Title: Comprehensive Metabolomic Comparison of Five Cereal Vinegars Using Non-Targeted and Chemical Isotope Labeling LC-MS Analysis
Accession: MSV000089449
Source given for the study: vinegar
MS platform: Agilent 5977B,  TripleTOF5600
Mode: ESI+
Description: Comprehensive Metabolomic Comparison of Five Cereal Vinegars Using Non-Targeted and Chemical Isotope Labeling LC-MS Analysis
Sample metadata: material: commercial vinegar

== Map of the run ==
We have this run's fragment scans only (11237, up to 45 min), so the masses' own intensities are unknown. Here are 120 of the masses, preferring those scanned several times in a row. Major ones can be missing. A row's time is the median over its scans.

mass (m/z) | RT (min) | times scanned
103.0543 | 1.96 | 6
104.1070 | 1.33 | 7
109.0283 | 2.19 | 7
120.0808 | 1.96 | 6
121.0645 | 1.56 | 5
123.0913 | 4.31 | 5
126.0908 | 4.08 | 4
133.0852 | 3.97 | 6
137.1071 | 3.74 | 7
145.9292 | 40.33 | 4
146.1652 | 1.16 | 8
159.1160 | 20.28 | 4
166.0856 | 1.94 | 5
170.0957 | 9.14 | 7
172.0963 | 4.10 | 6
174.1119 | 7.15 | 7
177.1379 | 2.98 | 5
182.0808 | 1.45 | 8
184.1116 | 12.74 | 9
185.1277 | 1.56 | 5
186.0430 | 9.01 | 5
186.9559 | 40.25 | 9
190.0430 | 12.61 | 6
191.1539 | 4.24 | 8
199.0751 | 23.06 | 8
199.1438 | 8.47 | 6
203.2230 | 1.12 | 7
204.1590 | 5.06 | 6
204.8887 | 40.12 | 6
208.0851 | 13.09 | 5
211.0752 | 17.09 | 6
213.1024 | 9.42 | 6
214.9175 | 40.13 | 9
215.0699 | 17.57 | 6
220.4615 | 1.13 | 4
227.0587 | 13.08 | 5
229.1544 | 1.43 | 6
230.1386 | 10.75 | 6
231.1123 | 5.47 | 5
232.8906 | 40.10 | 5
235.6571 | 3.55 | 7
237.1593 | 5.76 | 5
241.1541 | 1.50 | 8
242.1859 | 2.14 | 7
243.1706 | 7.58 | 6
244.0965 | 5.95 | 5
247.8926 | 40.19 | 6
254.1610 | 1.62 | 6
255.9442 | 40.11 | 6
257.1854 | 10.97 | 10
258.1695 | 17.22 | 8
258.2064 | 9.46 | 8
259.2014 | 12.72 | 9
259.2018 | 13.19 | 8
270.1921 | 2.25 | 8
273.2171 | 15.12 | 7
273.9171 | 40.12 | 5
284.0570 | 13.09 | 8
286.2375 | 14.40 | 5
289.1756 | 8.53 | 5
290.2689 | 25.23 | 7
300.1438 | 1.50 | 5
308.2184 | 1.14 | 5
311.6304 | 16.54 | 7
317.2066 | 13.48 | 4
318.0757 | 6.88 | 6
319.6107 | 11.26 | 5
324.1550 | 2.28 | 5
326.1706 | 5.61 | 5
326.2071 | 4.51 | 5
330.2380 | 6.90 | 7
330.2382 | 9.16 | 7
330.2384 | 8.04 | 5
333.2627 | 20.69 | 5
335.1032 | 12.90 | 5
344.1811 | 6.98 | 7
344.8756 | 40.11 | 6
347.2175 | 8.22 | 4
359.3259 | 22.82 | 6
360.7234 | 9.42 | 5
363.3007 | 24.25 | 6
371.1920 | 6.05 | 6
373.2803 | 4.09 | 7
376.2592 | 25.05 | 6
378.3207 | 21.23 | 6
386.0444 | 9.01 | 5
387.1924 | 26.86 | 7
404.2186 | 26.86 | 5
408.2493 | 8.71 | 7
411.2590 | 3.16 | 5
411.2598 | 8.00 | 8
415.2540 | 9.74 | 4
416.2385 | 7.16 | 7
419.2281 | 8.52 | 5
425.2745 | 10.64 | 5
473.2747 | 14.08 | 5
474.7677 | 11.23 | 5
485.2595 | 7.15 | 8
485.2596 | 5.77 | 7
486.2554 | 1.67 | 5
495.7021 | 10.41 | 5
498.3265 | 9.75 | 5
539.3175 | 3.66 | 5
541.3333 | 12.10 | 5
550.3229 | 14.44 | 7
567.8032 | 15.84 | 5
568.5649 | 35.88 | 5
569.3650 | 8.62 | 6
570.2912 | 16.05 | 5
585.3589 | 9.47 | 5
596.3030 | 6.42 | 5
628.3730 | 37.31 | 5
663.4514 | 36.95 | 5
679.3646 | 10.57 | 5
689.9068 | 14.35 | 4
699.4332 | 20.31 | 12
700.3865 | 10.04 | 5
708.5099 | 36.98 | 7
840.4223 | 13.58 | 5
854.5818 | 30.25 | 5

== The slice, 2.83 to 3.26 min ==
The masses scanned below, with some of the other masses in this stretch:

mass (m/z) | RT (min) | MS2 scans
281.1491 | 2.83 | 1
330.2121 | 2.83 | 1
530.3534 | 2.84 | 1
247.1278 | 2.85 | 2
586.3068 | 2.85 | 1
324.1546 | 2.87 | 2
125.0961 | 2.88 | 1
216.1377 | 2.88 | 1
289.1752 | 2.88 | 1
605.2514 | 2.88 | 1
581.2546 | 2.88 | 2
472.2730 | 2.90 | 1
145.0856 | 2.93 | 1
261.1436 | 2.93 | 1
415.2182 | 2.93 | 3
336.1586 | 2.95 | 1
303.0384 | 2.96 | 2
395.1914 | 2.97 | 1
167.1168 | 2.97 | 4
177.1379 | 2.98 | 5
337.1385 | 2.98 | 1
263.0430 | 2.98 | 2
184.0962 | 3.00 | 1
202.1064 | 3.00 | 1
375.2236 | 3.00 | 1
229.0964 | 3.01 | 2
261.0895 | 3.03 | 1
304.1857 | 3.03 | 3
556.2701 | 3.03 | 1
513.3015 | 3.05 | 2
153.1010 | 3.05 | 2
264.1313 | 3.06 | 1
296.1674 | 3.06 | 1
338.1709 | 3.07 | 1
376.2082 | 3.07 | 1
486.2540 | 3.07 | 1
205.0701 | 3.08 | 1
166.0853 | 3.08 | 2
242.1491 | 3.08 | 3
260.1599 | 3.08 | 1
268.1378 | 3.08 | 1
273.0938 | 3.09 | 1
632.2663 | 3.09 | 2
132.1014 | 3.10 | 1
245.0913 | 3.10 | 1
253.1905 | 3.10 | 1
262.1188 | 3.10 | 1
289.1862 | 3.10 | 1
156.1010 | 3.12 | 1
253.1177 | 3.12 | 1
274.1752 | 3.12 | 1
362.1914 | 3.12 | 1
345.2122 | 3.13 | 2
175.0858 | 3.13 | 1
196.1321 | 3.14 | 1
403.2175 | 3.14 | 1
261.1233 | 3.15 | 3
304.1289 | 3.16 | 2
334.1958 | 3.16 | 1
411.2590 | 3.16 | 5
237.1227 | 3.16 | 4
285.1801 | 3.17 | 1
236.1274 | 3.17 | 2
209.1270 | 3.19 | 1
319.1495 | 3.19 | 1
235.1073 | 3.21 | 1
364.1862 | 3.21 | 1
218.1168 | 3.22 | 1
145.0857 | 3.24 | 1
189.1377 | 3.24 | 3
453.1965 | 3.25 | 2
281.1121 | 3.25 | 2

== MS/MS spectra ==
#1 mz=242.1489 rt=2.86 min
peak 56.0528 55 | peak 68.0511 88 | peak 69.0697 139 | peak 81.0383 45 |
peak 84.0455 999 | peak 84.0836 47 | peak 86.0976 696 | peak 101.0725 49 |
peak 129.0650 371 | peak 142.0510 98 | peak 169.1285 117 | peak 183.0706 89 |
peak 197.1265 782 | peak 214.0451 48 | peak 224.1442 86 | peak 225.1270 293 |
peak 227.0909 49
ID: Likely formula C11H19N3O3 ([M+H]+, ion C11H20N3O3+). Estimated probability 0.78. Class: Carboxylic acids and derivatives. A better scan would help confirm this.
Peak formulas, by exact mass:
  69.0697: C5H9+
  84.0455: C4H6NO+
  86.0976: C5H12N+
  129.0650: C5H9N2O2+
  142.0510: C6H8NO3+

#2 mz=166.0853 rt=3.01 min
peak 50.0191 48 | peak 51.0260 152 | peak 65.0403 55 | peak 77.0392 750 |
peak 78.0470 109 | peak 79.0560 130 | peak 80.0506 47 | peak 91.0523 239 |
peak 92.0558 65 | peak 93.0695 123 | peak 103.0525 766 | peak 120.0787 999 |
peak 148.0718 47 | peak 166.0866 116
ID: Tentative composition C9H12NO2+. A better scan would help confirm this.

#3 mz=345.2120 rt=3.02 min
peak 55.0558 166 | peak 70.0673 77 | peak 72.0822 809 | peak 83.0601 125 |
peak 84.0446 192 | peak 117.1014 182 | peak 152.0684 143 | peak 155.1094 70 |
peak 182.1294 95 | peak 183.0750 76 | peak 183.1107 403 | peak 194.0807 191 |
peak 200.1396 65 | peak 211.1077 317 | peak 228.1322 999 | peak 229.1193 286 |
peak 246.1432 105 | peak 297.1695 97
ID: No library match. No confident formula. Low-mass fragments fit 117.1014 C5H13N2O+, 84.0446 C4H6NO+, 83.0601 C4H7N2+.

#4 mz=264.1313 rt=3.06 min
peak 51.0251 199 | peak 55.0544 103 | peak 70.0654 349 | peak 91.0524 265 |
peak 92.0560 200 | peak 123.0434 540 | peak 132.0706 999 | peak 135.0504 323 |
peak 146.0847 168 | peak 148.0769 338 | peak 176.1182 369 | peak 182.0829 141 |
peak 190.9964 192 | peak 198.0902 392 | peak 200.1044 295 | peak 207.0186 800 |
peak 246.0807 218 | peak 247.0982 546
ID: This mass peaks at the same time as that of scan 1, and the two masses fit one molecule, C11H19N3O3, as [M+H]+ there and [M+Na]+ here. Without that clue: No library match. No confident formula. Low-mass fragments fit 70.0654 C4H8N+, 55.0544 C4H7+.

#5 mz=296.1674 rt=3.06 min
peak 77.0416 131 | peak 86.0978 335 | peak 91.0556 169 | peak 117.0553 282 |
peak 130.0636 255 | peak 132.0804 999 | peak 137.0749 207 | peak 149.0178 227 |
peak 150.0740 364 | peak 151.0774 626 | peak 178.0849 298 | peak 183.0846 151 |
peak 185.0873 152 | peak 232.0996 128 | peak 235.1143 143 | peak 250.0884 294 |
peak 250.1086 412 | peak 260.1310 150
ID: Tentative composition C15H23N2O4+. The selected precursor is its M+1 isotope peak.

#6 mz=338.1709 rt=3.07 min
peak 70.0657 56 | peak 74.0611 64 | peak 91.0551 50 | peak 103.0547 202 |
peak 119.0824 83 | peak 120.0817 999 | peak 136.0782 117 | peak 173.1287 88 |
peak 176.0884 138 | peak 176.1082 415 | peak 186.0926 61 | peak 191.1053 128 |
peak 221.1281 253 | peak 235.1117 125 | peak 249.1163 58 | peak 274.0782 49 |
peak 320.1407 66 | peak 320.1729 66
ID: [M+H]+ of C16H23N3O5; a weak lead is Phe-Thr-Ala, CC(NC(=O)C(NC(=O)C(N)Cc1ccccc1)C(C)O)C(=O)O or something close to it. A better scan would help confirm this. Estimated probability 0.51.
Candidates for C16H23N3O5 [M+H]+, with the chance of each:
  Phe-Thr-Ala, CC(NC(=O)C(NC(=O)C(N)Cc1ccccc1)C(C)O)C(=O)O: 29%
  not listed: 71%
Peak formulas, by exact mass:
  70.0657: C4H8N+
  74.0611: C3H8NO+
  91.0551: C7H7+
  103.0547: C8H7+
  119.0824: C4H11N2O2+
  120.0817: C8H10N+
  173.1287: C8H17N2O2+
  176.1082: C11H14NO+
  186.0926: C12H12NO+
  191.1053: C10H13N3O+•
  221.1281: C12H17N2O2+
  235.1117: C15H13N3+•

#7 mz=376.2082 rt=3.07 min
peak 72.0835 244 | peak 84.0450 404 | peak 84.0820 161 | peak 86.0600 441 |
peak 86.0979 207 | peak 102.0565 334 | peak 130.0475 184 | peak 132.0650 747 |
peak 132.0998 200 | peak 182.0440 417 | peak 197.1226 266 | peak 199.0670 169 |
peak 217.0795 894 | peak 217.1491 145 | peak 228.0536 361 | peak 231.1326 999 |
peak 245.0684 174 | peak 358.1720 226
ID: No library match. No confident formula. Low-mass fragments fit 132.0650 C5H10NO3+, 86.0600 C4H8NO+, 84.0820 C5H10N+, 84.0450 C4H6NO+.

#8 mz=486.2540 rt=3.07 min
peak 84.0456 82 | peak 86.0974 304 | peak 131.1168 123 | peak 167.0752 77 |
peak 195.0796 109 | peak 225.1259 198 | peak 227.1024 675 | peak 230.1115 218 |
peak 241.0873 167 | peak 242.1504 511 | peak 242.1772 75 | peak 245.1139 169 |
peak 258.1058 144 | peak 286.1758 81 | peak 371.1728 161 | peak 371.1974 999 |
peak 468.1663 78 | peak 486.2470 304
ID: Likely formula C21H35N5O8 ([M+H]+, ion C21H36N5O8+). A better scan would help confirm this. Estimated probability 0.88.
Peak formulas, by exact mass:
  84.0456: C4H6NO+
  86.0974: C5H12N+
  225.1259: C14H15N3+•
  227.1024: C10H15N2O4+
  241.0873: C15H13O3+
  242.1504: C11H20N3O3+
  242.1772: C13H24NO3+
  245.1139: C10H17N2O5+
  258.1058: C5H16N5O7+
  286.1758: C13H24N3O4+
  371.1974: C19H25N5O3+•

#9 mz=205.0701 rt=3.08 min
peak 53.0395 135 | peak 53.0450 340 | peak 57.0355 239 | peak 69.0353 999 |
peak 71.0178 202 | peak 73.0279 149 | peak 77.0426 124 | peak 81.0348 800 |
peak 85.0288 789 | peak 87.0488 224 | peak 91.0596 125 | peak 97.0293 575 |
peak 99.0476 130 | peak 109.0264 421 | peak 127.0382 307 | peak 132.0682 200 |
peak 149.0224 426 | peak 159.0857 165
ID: Tentative composition C8H13O6+. This spectrum alone may not be enough to confirm it.

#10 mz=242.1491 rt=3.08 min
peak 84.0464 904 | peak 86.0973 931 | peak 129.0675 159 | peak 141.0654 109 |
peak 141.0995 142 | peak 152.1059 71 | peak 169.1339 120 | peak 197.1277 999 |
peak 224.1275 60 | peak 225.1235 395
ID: [M+H]+ of C11H19N3O3; a weak lead is CC(C)CC1NC(=O)C(CCC(N)=O)NC1=O or something close to it. Estimated probability 0.62.
Peak formulas, by exact mass:
  86.0973: C5H12N+
  141.0654: C6H9N2O2+
  169.1339: C9H17N2O+
  197.1277: C10H17N2O2+
  225.1235: C11H17N2O3+

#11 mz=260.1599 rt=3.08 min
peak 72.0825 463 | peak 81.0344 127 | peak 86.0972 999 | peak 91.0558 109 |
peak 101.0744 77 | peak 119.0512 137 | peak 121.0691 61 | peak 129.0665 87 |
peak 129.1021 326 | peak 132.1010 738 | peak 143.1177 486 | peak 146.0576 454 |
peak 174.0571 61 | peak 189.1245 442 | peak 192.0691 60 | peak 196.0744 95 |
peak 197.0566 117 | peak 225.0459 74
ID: Likely formula C11H21N3O4 ([M+H]+, ion C11H22N3O4+). Estimated probability 1.00.
Candidates for C11H21N3O4 [M+H]+, with the chance of each:
  Ala-Gly-Leu, CC(C)CC(NC(=O)CNC(=O)C(C)N)C(=O)O: 19%
  Ala-Gly-Ile, CCC(C)C(NC(=O)CNC(=O)C(C)N)C(=O)O: 9%
  not listed: 72%
Peak formulas, by exact mass:
  81.0344: C5H5O+
  86.0972: C5H12N+
  129.0665: C5H9N2O2+
  129.1021: C6H13N2O+
  132.1010: C6H14NO2+
  143.1177: C7H15N2O+
  189.1245: C8H17N2O3+

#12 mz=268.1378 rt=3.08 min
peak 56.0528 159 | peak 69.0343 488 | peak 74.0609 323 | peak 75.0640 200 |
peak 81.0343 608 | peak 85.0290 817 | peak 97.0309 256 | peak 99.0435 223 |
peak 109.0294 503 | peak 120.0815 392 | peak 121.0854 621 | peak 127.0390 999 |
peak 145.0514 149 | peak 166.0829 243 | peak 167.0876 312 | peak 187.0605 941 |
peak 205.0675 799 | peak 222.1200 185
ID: Composition C10H22NO7+; not identified further. Estimated probability 1.00. Class: Organooxygen compounds.
Peak formulas, by exact mass:
  69.0343: C4H5O+
  81.0343: C5H5O+
  85.0290: C4H5O2+
  99.0435: C5H7O2+
  109.0294: C6H5O2+
  121.0854: C5H13O3+
  127.0390: C6H7O3+
  187.0605: C8H11O5+

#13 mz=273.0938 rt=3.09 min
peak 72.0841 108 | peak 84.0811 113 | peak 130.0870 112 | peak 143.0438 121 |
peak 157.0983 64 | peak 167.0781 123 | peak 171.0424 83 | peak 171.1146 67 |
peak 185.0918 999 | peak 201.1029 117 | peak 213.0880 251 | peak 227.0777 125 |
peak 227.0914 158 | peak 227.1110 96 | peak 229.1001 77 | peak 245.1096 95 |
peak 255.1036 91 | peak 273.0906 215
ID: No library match. No confident formula.

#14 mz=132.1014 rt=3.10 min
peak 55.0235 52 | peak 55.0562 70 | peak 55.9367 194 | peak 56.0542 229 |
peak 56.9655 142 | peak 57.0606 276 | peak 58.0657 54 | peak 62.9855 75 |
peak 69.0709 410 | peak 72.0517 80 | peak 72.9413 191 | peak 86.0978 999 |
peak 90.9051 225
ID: Composition C6H14NO2+; not identified further.

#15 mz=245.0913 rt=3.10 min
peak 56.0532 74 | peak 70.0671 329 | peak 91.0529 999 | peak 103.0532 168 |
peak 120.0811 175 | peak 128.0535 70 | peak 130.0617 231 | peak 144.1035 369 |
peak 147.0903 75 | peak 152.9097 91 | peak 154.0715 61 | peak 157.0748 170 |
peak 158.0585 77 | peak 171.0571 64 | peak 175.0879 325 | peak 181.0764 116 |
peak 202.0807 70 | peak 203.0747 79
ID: Tentative composition C13H13N2O3+. A better scan would help confirm this.

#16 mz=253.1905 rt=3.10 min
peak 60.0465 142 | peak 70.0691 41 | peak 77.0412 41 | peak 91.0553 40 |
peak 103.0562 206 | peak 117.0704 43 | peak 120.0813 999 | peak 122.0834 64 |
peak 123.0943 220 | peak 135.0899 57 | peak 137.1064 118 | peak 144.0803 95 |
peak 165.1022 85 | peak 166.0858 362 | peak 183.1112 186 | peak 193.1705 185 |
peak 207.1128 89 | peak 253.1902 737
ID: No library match. Ranked ion formulas (unconfirmed): C14H25N2O2+, score 0.33. Neutral losses: C2H4O2 to 193.1705. Low-mass fragments fit 120.0813 C8H10N+.

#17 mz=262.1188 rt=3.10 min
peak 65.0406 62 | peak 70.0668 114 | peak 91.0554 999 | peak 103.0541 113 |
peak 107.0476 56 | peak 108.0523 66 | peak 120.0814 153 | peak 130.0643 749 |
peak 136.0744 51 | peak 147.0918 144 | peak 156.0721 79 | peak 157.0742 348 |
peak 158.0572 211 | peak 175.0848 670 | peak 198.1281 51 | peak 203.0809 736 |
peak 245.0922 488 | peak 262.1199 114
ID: Likely formula C13H15N3O3 ([M+H]+, ion C13H16N3O3+). Estimated probability 0.83.
Candidates for C13H15N3O3 [M+H]+, with the chance of each:
  2-[(2S,5S)-5-benzyl-3,6-dioxopiperazin-2-yl]acetamide, NC(=O)CC1NC(=O)C(Cc2ccccc2)NC1=O (in silico): 21%
  not listed: 79%
Peak formulas, by exact mass:
  91.0554: C7H7+
  103.0541: C8H7+
  120.0814: C8H10N+
  130.0643: C9H8N+
  147.0918: C9H11N2+
  158.0572: C5H8N3O3+
  203.0809: C11H11N2O2+
  245.0922: C13H13N2O3+
  262.1199: C13H16N3O3+ (precursor)

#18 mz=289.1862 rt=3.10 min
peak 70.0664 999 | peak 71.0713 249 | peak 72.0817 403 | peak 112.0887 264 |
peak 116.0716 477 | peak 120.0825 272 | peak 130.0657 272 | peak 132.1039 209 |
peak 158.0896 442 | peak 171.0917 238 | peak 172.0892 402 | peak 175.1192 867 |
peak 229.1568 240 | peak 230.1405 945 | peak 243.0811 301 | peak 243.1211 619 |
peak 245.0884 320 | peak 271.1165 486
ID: Tentative composition C12H25N4O4+. Estimated probability 0.82. Class: Carboxylic acids and derivatives. A better scan would help confirm this.
Peak formulas, by exact mass:
  72.0817: C4H10N+
  116.0716: C5H10NO2+
  130.0657: C9H8N+
  171.0917: C11H11N2+
  175.1192: C6H15N4O2+
  230.1405: C11H20NO4+
  243.1211: C10H17N3O4+•

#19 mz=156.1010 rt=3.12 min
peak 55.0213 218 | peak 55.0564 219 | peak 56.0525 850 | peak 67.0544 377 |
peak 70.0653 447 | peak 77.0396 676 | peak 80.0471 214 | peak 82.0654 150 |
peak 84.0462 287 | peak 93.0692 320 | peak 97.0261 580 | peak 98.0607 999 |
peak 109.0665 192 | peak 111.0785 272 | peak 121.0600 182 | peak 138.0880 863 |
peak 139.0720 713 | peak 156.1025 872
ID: Likely formula C8H13NO2 ([M+H]+, ion C8H14NO2+).

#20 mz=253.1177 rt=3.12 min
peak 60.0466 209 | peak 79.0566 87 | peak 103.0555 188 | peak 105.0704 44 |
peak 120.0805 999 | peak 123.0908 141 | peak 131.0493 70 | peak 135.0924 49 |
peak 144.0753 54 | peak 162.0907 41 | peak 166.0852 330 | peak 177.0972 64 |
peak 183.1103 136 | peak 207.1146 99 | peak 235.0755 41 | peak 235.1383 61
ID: [M+H]+ of C12H16N2O4; a weak lead is Ser-phe, NC(CO)C(=O)NC(Cc1ccccc1)C(=O)O or something close to it. Estimated probability 0.57. Class: Carboxylic acids and derivatives.
Candidates for C12H16N2O4 [M+H]+, with the chance of each:
  Ser-phe, NC(CO)C(=O)NC(Cc1ccccc1)C(=O)O: 31%
  H-Phe-Ser-OH, NC(Cc1ccccc1)C(=O)NC(CO)C(=O)O: 10%
  not listed: 59%
Peak formulas, by exact mass:
  103.0555: C8H7+
  105.0704: C8H9+
  120.0805: C8H10N+
  131.0493: C9H7O+
  135.0924: C8H11N2+
  162.0907: C10H12NO+
  207.1146: C11H15N2O2+

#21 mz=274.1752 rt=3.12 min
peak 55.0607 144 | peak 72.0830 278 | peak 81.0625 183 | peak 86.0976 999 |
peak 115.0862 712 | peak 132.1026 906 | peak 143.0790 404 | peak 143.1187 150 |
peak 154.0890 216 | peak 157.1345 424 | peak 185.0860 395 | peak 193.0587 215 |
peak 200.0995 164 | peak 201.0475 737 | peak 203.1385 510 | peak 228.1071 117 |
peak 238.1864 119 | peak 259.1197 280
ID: Tentative composition C12H24N3O4+. Estimated probability 0.59. Class: Carboxylic acids and derivatives.
Candidates for C12H23N3O4 [M+H]+, with the chance of each:
  Ala-Ala-Leu, CC(C)CC(NC(=O)C(C)NC(=O)C(C)N)C(=O)O: 19%
  Ala-Ala-Ile, CCC(C)C(NC(=O)C(C)NC(=O)C(C)N)C(=O)O: 8%
  not listed: 73%
Peak formulas, by exact mass:
  86.0976: C5H12N+
  115.0862: C5H11N2O+
  132.1026: C6H14NO2+
  143.1187: C7H15N2O+
  157.1345: C8H17N2O+
  203.1385: C9H19N2O3+

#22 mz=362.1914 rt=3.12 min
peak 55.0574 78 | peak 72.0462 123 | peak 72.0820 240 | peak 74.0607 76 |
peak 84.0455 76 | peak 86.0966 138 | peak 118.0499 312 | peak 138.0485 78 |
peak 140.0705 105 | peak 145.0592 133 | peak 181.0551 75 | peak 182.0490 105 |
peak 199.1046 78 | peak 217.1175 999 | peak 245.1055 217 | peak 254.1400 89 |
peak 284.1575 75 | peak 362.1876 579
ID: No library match. Ranked ion formulas (unconfirmed): C15H28N3O7+, score 0.15. Low-mass fragments fit 118.0499 C4H8NO3+, 86.0966 C5H12N+, 84.0455 C4H6NO+, 74.0607 C3H8NO+, 72.0820 C4H10N+.

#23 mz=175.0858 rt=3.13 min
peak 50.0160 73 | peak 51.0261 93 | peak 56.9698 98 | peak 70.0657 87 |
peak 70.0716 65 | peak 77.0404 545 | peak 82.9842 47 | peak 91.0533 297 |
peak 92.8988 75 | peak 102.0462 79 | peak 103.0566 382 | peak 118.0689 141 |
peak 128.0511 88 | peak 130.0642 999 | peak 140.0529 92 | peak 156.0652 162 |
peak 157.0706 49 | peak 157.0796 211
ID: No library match. No confident formula. Neutral losses: CH3NO to 130.0642. Low-mass fragments fit 70.0657 C4H8N+.

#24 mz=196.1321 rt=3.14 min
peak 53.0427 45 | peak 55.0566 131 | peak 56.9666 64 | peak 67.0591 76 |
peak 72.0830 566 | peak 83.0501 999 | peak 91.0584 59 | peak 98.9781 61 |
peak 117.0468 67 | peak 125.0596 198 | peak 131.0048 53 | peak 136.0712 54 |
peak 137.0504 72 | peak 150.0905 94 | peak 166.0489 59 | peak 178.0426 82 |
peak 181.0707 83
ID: Composition C11H18NO2+; not identified further. Estimated probability 0.96.
Peak formulas, by exact mass:
  83.0501: C5H7O+
  125.0596: C7H9O2+

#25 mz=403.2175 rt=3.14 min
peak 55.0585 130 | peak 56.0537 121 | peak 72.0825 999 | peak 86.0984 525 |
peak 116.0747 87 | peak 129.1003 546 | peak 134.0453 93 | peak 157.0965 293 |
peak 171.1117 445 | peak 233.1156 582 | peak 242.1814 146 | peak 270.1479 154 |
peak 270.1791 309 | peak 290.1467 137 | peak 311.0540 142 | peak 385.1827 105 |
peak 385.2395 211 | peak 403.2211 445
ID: Composition C17H31N4O7+; not identified further. A better scan would help confirm this.

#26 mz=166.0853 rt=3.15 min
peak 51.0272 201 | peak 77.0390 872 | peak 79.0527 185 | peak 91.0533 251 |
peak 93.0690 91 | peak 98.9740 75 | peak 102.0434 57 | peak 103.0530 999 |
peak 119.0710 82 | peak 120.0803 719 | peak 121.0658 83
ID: Composition C9H12NO2+; not identified further. Possibly formed in the source. Estimated probability 0.92.
Peak formulas, by exact mass:
  77.0390: C6H5+
  91.0533: C7H7+
  93.0690: C7H9+
  120.0803: C8H10N+
  121.0658: C8H9O+

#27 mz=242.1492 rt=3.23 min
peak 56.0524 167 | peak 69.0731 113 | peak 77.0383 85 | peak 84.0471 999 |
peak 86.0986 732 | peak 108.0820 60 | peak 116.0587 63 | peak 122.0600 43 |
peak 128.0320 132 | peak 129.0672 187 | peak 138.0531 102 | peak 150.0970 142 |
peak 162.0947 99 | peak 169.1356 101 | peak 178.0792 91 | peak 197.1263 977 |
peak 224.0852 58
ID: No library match. No confident formula. Low-mass fragments fit 108.0820 C7H10N+, 77.0383 C6H5+.

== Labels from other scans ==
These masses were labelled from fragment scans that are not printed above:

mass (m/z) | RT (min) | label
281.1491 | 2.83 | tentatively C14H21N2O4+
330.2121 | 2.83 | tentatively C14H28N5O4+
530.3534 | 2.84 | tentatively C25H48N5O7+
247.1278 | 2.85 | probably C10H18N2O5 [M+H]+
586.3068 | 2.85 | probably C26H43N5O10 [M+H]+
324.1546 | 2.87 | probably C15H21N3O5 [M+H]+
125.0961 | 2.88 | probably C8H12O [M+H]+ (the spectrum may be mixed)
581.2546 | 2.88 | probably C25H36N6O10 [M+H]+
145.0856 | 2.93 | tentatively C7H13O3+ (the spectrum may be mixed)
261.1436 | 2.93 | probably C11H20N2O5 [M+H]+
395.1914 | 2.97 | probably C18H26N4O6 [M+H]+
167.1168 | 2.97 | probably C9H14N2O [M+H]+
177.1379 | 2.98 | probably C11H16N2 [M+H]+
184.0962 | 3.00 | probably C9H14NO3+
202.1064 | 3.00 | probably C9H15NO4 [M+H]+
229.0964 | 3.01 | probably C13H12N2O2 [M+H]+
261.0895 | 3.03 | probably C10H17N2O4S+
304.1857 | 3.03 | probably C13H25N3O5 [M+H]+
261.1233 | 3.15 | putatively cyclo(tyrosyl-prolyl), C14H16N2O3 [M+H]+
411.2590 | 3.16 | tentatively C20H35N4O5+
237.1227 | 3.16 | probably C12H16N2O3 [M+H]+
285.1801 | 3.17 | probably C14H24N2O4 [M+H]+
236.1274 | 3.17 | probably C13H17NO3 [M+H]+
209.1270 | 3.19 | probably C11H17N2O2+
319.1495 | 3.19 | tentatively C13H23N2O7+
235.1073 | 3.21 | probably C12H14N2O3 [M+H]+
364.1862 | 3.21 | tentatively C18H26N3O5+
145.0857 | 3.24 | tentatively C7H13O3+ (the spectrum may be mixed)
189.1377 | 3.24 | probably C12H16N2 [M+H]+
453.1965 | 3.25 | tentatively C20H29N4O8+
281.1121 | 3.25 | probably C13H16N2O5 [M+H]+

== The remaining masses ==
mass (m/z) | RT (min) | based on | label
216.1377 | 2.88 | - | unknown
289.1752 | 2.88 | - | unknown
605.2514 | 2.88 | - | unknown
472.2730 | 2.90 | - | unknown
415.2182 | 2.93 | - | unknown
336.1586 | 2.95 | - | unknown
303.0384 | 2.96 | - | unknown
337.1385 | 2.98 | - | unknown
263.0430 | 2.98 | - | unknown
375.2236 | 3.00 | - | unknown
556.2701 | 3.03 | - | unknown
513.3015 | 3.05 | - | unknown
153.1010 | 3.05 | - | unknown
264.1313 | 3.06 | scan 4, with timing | probably [M+Na]+ of the molecule that gives 242.1491 (tentatively CC(C)CC1NC(=O)C(CCC(N)=O)NC1=O or an isomer)
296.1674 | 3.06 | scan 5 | perhaps an isotope peak of C15H23N2O4+
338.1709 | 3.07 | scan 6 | tentatively Phe-Thr-Ala or an isomer, C16H23N3O5 [M+H]+
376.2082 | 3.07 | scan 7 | unknown
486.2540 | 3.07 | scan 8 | probably C21H35N5O8 [M+H]+
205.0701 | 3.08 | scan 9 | tentatively C8H13O6+
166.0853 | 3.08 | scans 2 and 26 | tentatively C9H12NO2+
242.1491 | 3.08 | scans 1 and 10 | tentatively CC(C)CC1NC(=O)C(CCC(N)=O)NC1=O or an isomer, C11H19N3O3 [M+H]+
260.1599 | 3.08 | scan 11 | probably C11H21N3O4 [M+H]+
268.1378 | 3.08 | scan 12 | C10H22NO7+
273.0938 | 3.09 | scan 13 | unknown
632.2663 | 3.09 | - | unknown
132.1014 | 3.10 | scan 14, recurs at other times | probably C6H14NO2+ (perhaps background, or a peak's tail)
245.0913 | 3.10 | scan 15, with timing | probably [M+H-NH3]+ of the molecule that gives 262.1188 (C13H15N3O3)
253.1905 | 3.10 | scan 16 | unknown
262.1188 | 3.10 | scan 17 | probably C13H15N3O3 [M+H]+
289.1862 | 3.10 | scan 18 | tentatively C12H25N4O4+
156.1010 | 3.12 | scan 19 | probably C8H13NO2 [M+H]+
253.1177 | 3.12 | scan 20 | tentatively Ser-phe or an isomer, C12H16N2O4 [M+H]+
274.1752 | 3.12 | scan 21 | tentatively C12H24N3O4+
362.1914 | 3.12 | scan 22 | unknown
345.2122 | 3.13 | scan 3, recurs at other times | unknown (perhaps background, or a peak's tail)
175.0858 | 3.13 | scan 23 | unknown
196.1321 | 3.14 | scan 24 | C11H18NO2+
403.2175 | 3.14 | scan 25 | probably C17H31N4O7+
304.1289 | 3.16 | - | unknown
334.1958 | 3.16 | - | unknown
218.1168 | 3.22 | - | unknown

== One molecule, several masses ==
- At 3.08 min, 2 masses probably come from one molecule, tentatively CC(C)CC1NC(=O)C(CCC(N)=O)NC1=O or an isomer (C11H19N3O3): 242.1491 [M+H]+ and 264.1313 [M+Na]+.
- At 3.10 min, 2 masses probably come from one molecule, C13H15N3O3: 262.1188 [M+H]+ and 245.0913 [M+H-NH3]+.